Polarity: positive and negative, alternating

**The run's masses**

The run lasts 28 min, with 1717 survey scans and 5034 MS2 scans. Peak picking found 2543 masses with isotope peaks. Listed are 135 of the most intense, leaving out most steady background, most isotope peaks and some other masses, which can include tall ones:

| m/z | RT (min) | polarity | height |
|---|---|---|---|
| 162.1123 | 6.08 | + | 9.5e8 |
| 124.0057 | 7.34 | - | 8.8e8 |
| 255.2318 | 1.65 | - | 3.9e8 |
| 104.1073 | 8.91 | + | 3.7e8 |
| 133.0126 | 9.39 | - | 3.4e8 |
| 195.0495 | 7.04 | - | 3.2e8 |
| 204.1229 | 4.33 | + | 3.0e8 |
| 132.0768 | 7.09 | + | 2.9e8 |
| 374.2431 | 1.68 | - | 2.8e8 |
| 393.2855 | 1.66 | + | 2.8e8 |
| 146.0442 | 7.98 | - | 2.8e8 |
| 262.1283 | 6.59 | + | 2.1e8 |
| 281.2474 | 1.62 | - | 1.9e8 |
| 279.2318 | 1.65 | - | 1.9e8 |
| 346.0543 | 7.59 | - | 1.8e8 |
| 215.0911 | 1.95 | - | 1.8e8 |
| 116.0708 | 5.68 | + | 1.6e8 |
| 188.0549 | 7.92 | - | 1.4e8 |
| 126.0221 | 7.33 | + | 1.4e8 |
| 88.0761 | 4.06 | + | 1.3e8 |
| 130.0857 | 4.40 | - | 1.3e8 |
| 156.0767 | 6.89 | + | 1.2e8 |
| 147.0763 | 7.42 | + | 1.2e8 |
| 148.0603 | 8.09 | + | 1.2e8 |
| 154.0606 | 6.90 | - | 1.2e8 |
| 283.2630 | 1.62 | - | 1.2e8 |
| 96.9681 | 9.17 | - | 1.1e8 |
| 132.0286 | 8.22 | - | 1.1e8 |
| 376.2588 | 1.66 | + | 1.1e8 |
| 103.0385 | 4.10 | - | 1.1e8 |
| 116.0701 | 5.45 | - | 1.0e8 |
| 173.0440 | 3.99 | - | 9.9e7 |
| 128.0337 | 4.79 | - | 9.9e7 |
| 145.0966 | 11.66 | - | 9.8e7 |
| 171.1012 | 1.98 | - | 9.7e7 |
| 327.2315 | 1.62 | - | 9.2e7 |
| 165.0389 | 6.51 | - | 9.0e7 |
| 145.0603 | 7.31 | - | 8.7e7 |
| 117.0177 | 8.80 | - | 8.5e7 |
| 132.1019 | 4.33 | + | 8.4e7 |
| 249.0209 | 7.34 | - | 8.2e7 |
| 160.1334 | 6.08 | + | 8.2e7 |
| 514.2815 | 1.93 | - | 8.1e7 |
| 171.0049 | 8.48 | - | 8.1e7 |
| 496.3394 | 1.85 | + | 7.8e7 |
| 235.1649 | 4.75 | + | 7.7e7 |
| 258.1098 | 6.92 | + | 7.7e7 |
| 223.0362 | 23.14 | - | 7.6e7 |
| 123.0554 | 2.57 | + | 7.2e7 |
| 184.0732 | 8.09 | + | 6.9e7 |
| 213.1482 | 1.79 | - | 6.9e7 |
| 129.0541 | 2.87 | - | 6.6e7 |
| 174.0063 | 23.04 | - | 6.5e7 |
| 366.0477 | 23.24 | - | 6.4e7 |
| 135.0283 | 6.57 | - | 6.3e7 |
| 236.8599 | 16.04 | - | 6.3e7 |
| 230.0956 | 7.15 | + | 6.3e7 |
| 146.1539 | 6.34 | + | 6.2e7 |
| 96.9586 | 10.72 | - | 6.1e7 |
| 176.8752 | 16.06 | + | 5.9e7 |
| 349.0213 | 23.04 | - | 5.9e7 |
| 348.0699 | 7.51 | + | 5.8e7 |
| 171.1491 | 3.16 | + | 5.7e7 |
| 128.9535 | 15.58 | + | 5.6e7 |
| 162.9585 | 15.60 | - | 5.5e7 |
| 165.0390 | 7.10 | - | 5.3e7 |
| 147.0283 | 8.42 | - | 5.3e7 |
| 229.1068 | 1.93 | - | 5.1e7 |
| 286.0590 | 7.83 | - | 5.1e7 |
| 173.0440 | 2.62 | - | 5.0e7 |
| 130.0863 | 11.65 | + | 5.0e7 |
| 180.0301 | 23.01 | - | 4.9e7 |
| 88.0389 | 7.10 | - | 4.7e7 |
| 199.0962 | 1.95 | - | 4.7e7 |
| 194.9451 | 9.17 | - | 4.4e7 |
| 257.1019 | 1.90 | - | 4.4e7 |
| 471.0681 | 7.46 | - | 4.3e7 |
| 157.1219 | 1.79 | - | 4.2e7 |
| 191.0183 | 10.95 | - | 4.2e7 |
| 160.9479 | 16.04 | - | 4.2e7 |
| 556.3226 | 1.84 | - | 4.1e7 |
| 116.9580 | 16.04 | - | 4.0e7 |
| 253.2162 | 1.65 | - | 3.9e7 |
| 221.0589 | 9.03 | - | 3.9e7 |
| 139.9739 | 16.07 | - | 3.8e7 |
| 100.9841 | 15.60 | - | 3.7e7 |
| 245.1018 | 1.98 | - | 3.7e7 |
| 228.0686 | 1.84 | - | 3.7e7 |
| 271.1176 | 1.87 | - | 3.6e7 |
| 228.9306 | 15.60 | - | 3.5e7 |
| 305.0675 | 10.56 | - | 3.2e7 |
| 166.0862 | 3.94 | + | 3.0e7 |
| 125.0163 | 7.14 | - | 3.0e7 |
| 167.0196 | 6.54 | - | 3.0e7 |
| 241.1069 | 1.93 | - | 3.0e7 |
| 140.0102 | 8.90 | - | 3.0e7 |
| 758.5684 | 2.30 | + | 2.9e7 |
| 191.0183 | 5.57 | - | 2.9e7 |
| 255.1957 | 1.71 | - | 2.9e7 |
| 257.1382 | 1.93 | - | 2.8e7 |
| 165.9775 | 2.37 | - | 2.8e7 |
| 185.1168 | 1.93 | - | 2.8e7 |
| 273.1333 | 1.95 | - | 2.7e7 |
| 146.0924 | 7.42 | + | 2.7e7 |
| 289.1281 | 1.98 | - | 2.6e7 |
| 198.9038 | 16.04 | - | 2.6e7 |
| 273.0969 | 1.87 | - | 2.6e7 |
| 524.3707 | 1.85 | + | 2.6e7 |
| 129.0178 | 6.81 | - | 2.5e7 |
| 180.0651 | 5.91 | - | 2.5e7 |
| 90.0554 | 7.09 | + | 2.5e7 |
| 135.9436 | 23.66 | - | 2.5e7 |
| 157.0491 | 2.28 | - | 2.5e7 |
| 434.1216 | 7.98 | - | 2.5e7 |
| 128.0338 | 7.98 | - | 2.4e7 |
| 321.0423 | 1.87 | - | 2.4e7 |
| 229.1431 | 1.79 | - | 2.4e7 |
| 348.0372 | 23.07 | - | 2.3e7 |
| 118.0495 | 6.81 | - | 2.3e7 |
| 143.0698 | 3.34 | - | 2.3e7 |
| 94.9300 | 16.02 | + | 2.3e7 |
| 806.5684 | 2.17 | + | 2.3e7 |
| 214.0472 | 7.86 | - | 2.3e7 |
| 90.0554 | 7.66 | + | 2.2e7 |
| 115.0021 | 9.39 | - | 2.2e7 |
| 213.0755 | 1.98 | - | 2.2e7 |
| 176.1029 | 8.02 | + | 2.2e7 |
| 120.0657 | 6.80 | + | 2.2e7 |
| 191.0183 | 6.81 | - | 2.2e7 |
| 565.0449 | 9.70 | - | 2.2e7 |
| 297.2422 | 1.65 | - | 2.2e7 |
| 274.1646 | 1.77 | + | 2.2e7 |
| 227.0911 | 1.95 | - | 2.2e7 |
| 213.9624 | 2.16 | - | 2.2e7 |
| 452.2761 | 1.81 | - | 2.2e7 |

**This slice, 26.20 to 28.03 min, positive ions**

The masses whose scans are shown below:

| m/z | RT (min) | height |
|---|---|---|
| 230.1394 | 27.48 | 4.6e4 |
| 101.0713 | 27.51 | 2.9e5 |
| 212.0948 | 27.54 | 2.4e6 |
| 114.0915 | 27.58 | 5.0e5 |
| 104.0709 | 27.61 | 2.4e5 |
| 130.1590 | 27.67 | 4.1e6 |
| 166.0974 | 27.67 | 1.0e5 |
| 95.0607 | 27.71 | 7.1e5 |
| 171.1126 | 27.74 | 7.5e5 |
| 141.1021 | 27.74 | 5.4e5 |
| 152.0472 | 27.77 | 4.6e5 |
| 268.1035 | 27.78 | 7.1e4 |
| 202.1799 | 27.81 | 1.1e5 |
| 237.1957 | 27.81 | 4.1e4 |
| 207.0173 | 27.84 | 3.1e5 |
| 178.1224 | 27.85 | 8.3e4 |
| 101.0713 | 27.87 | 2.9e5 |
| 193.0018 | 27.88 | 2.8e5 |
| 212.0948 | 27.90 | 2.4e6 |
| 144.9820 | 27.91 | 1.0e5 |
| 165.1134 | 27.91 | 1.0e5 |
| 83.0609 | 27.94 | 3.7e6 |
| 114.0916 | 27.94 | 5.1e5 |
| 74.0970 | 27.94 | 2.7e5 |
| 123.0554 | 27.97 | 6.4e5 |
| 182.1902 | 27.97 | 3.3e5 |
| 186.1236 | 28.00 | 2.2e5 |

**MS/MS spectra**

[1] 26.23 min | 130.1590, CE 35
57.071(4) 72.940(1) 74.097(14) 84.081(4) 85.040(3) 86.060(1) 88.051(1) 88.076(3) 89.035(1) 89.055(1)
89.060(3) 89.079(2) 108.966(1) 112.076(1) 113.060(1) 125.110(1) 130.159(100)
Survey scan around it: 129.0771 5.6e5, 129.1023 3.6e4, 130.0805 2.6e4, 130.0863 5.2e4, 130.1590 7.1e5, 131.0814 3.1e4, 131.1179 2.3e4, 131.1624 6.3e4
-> Ion formula C8H20N+; adduct and structure open. Estimated probability 0.92. Likely class: Organonitrogen compounds.
Peaks:
  57.071 C4H9+ loss of C4H11N
  74.097 C4H12N+ loss of C4H8
  130.159 precursor

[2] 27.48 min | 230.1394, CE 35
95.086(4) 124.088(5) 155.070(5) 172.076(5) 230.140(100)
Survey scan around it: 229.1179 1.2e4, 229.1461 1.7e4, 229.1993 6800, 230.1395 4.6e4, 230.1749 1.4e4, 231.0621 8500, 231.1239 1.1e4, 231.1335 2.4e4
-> Ion formula probably C12H16N5+. Another ion of the same compound would help confirm this. Estimated probability 0.67.
Peaks:
  95.086 C7H11+ loss of C5H5N5
  124.088 C6H10N3+ loss of C6H6N2
  230.140 precursor

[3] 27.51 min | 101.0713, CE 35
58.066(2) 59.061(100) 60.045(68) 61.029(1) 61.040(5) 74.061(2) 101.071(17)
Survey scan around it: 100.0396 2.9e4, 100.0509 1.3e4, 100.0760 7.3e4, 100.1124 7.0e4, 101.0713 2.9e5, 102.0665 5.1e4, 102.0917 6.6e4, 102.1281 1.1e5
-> Ion formula C4H9N2O+; adduct and structure open. Estimated probability 1.00.
Peaks:
  59.061 C2H7N2+ loss of C2H2O
  60.045 C2H6NO+ loss of C2H3N
  101.071 precursor

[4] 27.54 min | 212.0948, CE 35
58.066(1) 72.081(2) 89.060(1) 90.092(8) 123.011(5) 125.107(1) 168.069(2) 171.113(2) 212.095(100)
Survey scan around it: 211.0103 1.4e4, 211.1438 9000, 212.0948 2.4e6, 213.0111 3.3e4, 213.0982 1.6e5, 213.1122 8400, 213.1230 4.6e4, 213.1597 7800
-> Ion formula C7H18NO4S+; adduct and structure open. Estimated probability 1.00. Likely class: Organic sulfonic acids and derivatives.
Peaks:
  58.066 C3H8N+ loss of C4H10O4S
  72.081 C4H10N+ loss of C3H8O4S
  89.060 C4H9O2+ loss of C3H9NO2S
  90.092 C4H12NO+ loss of C3H6O3S
  123.011 C3H7O3S+ loss of C4H11NO
  168.069 C5H14NO3S+ loss of C2H4O
  212.095 precursor

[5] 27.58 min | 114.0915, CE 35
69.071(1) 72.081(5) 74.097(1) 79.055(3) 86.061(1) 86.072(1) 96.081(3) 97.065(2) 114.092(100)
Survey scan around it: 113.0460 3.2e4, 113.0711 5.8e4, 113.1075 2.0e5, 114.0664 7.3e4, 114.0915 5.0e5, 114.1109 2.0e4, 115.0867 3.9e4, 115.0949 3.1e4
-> Ion formula C6H12NO+; adduct and structure open. A better scan would help confirm this. Estimated probability 0.98.
Peaks:
  69.071 C5H9+ loss of CH3NO
  72.081 C4H10N+ loss of C2H2O
  79.055 C6H7+ loss of H2O + NH3
  86.061 C4H8NO+ loss of C2H4
  96.081 C6H10N+ loss of H2O
  97.065 C6H9O+ loss of NH3
  114.092 precursor

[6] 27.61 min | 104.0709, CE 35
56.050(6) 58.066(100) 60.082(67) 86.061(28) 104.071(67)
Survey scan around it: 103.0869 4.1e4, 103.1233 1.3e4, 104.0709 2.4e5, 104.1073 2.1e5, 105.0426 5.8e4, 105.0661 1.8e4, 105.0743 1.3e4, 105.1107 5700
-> C4H10NO2+; most likely C4H9NO2 as [M+H]+. No structure assigned. Estimated probability 0.78.
Candidates for C4H9NO2 [M+H]+, with the chance of each:
  0.05 3-amino-1-hydroxybutan-2-one, CC(N)C(=O)CO
  0.04 N-Ethylglycine, CCNCC(=O)O
  0.04 Dimethylglycine, CN(C)CC(=O)O
  0.87 something else
Peaks:
  56.050 C3H6N+ loss of CH4O2
  58.066 C3H8N+ loss of CH2O2
  60.082 C3H10N+ loss of CO2
  86.061 C4H8NO+ loss of H2O
  104.071 precursor

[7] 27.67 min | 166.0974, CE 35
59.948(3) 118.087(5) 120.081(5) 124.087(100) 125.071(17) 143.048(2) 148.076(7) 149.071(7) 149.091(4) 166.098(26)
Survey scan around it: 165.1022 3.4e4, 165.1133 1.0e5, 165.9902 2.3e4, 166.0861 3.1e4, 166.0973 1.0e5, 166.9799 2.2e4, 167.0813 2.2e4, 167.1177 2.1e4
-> C8H12N3O+; most likely C8H11N3O as [M+H]+. No structure assigned. Estimated probability 0.96.
Candidates for C8H11N3O [M+H]+, with the chance of each:
  0.08 N-(2,5-dimethylpyrimidin-4-yl)acetamide, CC(=O)Nc1nc(C)ncc1C (in silico)
  0.06 N-(2,6-dimethylpyrimidin-4-yl)acetamide, CC(=O)Nc1cc(C)nc(C)n1 (in silico)
  0.06 N-(4,6-dimethylpyrimidin-2-yl)acetamide, CC(=O)Nc1nc(C)cc(C)n1
  0.80 something else
Peaks:
  124.087 C6H10N3+ loss of C2H2O
  125.071 C6H9N2O+ loss of C2H3N
  149.071 C8H9N2O+ loss of NH3
  166.098 precursor

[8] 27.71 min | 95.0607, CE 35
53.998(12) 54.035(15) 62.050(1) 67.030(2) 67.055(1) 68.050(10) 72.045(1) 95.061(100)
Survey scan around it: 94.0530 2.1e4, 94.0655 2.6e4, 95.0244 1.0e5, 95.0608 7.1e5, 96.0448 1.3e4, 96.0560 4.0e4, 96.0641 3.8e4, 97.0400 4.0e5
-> Ion formula C5H7N2+; adduct and structure open. Estimated probability 1.00.
Peaks:
  54.035 C3H4N+ loss of C2H3N
  67.030 C3H3N2+ loss of C2H4
  68.050 C4H6N+ loss of HCN
  95.061 precursor

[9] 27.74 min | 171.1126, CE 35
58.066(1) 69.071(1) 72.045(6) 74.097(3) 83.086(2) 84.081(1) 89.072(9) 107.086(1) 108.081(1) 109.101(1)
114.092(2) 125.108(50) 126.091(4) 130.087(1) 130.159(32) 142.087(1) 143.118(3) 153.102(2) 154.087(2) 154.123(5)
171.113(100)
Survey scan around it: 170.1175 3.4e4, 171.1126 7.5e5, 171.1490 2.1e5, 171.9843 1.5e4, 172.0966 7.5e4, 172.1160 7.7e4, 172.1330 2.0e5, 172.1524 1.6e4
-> Ion formula C8H15N2O2+; adduct and structure open. Estimated probability 0.99.
Candidates for C8H14N2O2 [M+H]+, with the chance of each:
  0.08 2-methyl-5-propan-2-yl-2,5-dihydropyrazine-3,6-diol, CC1N=C(O)C(C(C)C)N=C1O
  0.05 1,5-diazecane-2,6-dione, O=C1CCCCNC(=O)CCN1
  0.87 something else
Peaks:
  72.045 C3H6NO+ loss of C5H9NO
  74.097 C4H12N+ loss of C4H3NO2
  89.072 C3H9N2O+ loss of C5H6O
  125.108 C7H13N2+ loss of CH2O2
  126.091 C7H12NO+ loss of CH3NO
  143.118 C7H15N2O+ loss of CO
  154.087 C8H12NO2+ loss of NH3
  171.113 precursor

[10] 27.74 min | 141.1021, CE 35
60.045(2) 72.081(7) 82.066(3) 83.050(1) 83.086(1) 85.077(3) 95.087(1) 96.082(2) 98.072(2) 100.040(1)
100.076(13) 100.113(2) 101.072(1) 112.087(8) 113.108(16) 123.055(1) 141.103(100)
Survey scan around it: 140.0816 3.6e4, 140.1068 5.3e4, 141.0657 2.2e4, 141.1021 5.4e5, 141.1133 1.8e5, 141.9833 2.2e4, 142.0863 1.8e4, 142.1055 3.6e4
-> Ion formula C7H13N2O+; adduct and structure open. Estimated probability 0.99.
Peaks:
  60.045 C2H6NO+ loss of C5H7N
  72.081 C4H10N+ loss of C3H3NO
  82.066 C5H8N+ loss of C2H5NO
  83.050 C5H7O+ loss of C2H6N2
  83.086 C6H11+ loss of CH2N2O
  85.077 C4H9N2+ loss of C3H4O
  96.082 C6H10N+ loss of CH3NO
  100.076 C5H10NO+ loss of C2H3N
  113.108 C6H13N2+ loss of CO
  141.103 precursor

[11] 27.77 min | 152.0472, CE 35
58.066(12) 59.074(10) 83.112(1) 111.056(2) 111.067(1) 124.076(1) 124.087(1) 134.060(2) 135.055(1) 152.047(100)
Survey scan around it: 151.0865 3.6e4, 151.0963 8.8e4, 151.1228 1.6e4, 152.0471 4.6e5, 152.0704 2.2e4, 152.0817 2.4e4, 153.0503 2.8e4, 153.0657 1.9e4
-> Ion formula C6H11KNO+; adduct and structure open. Another ion of the same compound would help confirm this. Estimated probability 0.98.
Peaks:
  58.066 C3H8N+ loss of C3H3KO
  152.047 precursor

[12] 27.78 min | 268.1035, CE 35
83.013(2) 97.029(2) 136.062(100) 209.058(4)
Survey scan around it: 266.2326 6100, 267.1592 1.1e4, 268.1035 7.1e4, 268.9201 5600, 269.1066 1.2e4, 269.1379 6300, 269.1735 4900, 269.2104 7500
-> Ion formula C10H14N5O4+; adduct and structure open. Estimated probability 0.94.
Candidates for C10H13N5O4 [M+H]+, with the chance of each:
  0.27 Adenosine, Nc1ncnc2c1ncn2C1OC(CO)C(O)C1O
  0.04 2-(hydroxymethyl)-5-(2-imino-1H-purin-9-yl)oxolane-3,4-diol, N=c1nc2c(c[nH]1)ncn2C1OC(CO)C(O)C1O
  0.69 something else
Peaks:
  136.062 C5H6N5+ loss of C5H8O4

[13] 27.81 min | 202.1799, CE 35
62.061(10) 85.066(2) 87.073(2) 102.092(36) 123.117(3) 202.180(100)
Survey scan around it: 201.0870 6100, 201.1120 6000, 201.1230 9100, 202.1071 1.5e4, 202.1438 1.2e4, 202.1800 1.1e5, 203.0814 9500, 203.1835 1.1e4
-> [M+H]+ of C11H23NO2; a weak lead is 4-Hydroxy-1-(2-hydroxyethyl)-2,2,6,6-tetramethylpiperidine, CC1(C)CC(O)CC(C)(C)N1CCO or something close to it. Estimated probability 0.53. Likely class: Piperidines.
Candidates for C11H23NO2 [M+H]+, with the chance of each:
  0.39 4-Hydroxy-1-(2-hydroxyethyl)-2,2,6,6-tetramethylpiperidine, CC1(C)CC(O)CC(C)(C)N1CCO
  0.04 1-(2-hydroxyethyl)-2,2,5,6-tetramethylpiperidin-4-ol, CC1C(O)CC(C)(C)N(CCO)C1C
  0.04 1-(2-hydroxyethyl)-2,2,5,5-tetramethylpiperidin-4-ol, CC1(C)CN(CCO)C(C)(C)CC1O
  0.53 something else
Peaks:
  62.061 C2H8NO+ loss of C9H16O
  85.066 C5H9O+ loss of C6H15NO
  102.092 C5H12NO+ loss of C6H12O
  123.117 C9H15+
  202.180 precursor

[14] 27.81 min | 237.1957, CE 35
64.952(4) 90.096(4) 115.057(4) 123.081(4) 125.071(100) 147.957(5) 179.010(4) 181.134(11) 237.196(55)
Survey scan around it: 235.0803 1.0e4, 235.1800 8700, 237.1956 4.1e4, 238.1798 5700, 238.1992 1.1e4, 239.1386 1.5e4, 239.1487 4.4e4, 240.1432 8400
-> Precursor loses C4H8 to 181.134. Candidate ion formulas, none certain: C14H25N2O+ 0.42.

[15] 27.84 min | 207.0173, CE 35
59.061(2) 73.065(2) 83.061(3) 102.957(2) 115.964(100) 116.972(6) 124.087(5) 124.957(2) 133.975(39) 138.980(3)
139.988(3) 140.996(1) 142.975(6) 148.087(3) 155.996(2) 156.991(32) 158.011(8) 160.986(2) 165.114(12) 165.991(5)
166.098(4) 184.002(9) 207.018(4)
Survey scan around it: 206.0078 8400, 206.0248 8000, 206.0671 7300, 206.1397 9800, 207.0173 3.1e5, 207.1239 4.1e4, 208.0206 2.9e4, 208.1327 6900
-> Reads as inorganic or metal-containing ion. A better scan would help confirm this. Estimated probability 0.78.

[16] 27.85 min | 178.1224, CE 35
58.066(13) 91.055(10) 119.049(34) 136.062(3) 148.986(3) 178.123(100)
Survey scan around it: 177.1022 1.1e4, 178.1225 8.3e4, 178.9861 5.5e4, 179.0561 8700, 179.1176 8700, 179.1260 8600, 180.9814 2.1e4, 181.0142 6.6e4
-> Ion formula C11H16NO+; adduct and structure open. Estimated probability 1.00. Likely class: Benzene and substituted derivatives.
Candidates for C11H16NO [M]+, with the chance of each:
  0.18 (3-formylphenyl)methyl-trimethylazanium, C[N+](C)(C)Cc1cccc(C=O)c1
  0.18 (2-formylphenyl)methyl-trimethylazanium, C[N+](C)(C)Cc1ccccc1C=O
  0.16 trimethyl(phenacyl)azanium, C[N+](C)(C)CC(=O)c1ccccc1
  0.04 (4-formylphenyl)methyl-trimethylazanium, C[N+](C)(C)Cc1ccc(C=O)cc1
  0.44 something else
Peaks:
  58.066 C3H8N+ loss of C8H8O
  91.055 C7H7+ loss of C4H9NO
  119.049 C8H7O+ loss of C3H9N
  178.123 precursor

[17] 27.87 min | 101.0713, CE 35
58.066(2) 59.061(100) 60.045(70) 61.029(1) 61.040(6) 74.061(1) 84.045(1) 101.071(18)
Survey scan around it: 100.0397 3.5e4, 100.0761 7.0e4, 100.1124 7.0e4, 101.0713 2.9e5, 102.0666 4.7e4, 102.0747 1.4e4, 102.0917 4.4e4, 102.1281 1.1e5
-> Ion formula C4H9N2O+; adduct and structure open. Estimated probability 1.00.
Peaks:
  59.061 C2H7N2+ loss of C2H2O
  60.045 C2H6NO+ loss of C2H3N
  101.071 precursor

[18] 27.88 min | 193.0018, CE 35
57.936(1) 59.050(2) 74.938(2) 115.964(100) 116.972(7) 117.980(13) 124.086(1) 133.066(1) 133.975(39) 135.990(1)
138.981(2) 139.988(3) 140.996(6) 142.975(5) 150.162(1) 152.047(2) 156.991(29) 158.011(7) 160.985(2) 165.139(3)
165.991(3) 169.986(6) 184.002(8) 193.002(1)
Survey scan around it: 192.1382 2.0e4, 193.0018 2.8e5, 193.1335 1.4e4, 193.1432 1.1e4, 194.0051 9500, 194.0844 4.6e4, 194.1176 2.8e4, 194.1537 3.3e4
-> Reads as inorganic or metal-containing ion. Estimated probability 0.80.

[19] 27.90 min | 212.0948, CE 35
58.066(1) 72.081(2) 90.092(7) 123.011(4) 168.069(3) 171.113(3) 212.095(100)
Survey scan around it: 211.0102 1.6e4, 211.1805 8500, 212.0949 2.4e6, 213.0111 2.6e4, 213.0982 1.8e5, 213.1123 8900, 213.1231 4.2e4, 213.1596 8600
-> Ion formula C7H18NO4S+; adduct and structure open. Estimated probability 1.00.
Peaks:
  58.066 C3H8N+ loss of C4H10O4S
  72.081 C4H10N+ loss of C3H8O4S
  90.092 C4H12NO+ loss of C3H6O3S
  123.011 C3H7O3S+ loss of C4H11NO
  168.069 C5H14NO3S+ loss of C2H4O
  212.095 precursor

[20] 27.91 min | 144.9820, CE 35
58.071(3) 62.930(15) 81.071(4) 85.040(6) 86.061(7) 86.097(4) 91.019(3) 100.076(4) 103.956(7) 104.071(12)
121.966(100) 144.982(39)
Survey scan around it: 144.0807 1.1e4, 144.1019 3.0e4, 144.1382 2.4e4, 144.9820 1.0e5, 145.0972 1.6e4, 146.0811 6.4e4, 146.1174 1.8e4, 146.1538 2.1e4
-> Reads as inorganic or metal-containing ion. Estimated probability 0.80.

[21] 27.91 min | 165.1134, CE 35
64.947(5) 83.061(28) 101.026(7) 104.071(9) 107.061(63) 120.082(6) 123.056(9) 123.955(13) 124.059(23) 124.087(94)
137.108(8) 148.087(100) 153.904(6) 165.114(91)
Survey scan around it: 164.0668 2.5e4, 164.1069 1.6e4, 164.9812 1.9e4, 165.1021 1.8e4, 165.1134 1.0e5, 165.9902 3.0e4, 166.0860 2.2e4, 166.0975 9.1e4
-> Ion formula C8H13N4+; adduct and structure open. Estimated probability 1.00.
Peaks:
  83.061 C4H7N2+ loss of C4H6N2
  107.061 C6H7N2+ loss of C2H6N2
  124.087 C6H10N3+ loss of C2H3N
  148.087 C8H10N3+ loss of NH3
  165.114 precursor

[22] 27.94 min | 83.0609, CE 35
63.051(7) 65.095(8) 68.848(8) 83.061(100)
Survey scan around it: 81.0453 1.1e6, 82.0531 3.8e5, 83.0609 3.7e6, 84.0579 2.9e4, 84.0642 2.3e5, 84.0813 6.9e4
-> Ion formula C4H7N2+; adduct and structure open. May be an in-source fragment.

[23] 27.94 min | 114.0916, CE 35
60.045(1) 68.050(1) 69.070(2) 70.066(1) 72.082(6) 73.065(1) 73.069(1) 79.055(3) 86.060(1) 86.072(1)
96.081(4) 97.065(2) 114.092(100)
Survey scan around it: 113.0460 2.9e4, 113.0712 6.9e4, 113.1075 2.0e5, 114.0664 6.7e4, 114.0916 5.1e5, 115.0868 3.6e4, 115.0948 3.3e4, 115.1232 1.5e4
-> Ion formula C6H12NO+; adduct and structure open. Estimated probability 1.00.
Peaks:
  60.045 C2H6NO+ loss of C4H6
  68.050 C4H6N+ loss of C2H6O
  69.070 C5H9+ loss of CH3NO
  70.066 C4H8N+ loss of C2H4O
  72.082 C4H10N+ loss of C2H2O
  73.065 C4H9O+ loss of C2H3N
  79.055 C6H7+ loss of H2O + NH3
  86.060 C4H8NO+ loss of C2H4
  96.081 C6H10N+ loss of H2O
  97.065 C6H9O+ loss of NH3
  114.092 precursor

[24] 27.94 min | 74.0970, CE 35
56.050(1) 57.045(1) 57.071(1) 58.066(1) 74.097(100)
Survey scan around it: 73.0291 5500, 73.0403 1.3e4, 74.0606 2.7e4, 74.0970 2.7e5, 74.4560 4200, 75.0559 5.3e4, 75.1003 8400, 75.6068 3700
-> Ion formula probably C4H12N+. Estimated probability 0.83. Likely class: Organonitrogen compounds.
Peaks:
  57.071 C4H9+ loss of NH3
  58.066 C3H8N+ loss of CH4
  74.097 precursor

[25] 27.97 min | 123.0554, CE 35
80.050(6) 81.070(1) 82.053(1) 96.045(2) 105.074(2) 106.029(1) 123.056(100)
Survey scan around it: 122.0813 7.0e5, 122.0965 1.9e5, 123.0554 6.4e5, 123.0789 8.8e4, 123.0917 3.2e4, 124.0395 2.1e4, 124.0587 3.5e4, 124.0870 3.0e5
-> [M+H]+ of C6H6N2O; a weak lead is Nicotinamide, NC(=O)c1cccnc1 or something close to it. Estimated probability 0.61. Likely class: Pyridines and derivatives.
Candidates for C6H6N2O [M+H]+, with the chance of each:
  0.44 Nicotinamide, NC(=O)c1cccnc1
  0.05 Isonicotinamide, NC(=O)c1ccncc1
  0.51 something else
Peaks:
  80.050 C5H6N+ loss of HNCO
  96.045 C5H6NO+ loss of HCN
  106.029 C6H4NO+ loss of NH3
  123.056 precursor

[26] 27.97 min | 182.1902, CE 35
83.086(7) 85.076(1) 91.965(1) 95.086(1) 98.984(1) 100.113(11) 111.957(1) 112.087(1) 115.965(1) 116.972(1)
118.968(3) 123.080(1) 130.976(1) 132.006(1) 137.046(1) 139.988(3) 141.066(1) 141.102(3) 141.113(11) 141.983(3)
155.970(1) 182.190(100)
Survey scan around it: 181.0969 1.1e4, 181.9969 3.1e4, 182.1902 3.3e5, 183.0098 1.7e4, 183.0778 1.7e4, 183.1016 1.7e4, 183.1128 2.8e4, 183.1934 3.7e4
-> Ion formula probably C12H24N+.

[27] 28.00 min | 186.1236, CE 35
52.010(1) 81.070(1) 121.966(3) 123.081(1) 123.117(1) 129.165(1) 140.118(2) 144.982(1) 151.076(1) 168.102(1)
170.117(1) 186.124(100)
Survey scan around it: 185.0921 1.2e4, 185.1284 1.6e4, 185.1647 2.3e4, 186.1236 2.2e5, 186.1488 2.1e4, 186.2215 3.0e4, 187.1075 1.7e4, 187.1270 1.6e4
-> Precursor loses CH2O2 to 140.118.

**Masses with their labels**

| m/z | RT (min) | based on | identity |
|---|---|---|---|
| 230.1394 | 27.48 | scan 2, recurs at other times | tentatively C12H16N5+ (perhaps background, or a peak's tail) |
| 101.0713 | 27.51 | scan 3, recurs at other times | C4H9N2O+ (perhaps background, or a peak's tail) |
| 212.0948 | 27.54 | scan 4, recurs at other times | C7H18NO4S+ (perhaps background, or a peak's tail) |
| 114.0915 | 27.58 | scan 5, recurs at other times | probably C6H12NO+ (perhaps background, or a peak's tail) |
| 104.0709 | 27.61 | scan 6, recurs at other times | probably C4H9NO2 [M+H]+ (perhaps background, or a peak's tail) |
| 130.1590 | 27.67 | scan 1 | C8H20N+ |
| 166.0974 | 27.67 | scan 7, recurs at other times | probably C8H11N3O [M+H]+ (perhaps background, or a peak's tail) |
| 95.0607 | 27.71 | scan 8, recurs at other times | C5H7N2+ (perhaps background, or a peak's tail) |
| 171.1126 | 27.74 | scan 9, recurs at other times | C8H15N2O2+ (perhaps background, or a peak's tail) |
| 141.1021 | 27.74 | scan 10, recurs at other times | C7H13N2O+ (perhaps background, or a peak's tail) |
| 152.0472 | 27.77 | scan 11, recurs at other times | probably C6H11KNO+ (perhaps background, or a peak's tail) |
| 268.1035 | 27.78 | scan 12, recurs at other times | C10H14N5O4+ (perhaps background, or a peak's tail) |
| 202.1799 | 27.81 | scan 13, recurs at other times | tentatively 4-Hydroxy-1-(2-hydroxyethyl)-2,2,6,6-tetramethylpiperidine or an isomer, C11H23NO2 [M+H]+, usually a lab contaminant (perhaps background, or a peak's tail) |
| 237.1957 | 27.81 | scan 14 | no label |
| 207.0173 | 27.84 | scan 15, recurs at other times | probably an inorganic or metal-containing ion (perhaps background, or a peak's tail) |
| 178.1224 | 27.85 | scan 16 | C11H16NO+ |
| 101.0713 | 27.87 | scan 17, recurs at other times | C4H9N2O+ (perhaps background, or a peak's tail) |
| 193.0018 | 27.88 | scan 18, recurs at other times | probably an inorganic or metal-containing ion (perhaps background, or a peak's tail) |
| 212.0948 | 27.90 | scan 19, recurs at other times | C7H18NO4S+ (perhaps background, or a peak's tail) |
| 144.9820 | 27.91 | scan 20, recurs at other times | probably an inorganic or metal-containing ion (perhaps background, or a peak's tail) |
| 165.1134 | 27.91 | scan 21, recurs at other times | C8H13N4+ (perhaps background, or a peak's tail) |
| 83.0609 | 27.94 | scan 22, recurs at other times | probably C4H7N2+ (perhaps background, or a peak's tail) |
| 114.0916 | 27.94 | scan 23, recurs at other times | C6H12NO+ (perhaps background, or a peak's tail) |
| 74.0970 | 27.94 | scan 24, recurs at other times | tentatively C4H12N+ (perhaps background, or a peak's tail) |
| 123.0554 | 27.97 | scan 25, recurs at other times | tentatively Nicotinamide or an isomer, C6H6N2O [M+H]+ (perhaps background, or a peak's tail) |
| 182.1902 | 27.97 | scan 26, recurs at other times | tentatively C12H24N+ (perhaps background, or a peak's tail) |
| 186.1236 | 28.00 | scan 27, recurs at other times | no label (perhaps background, or a peak's tail) |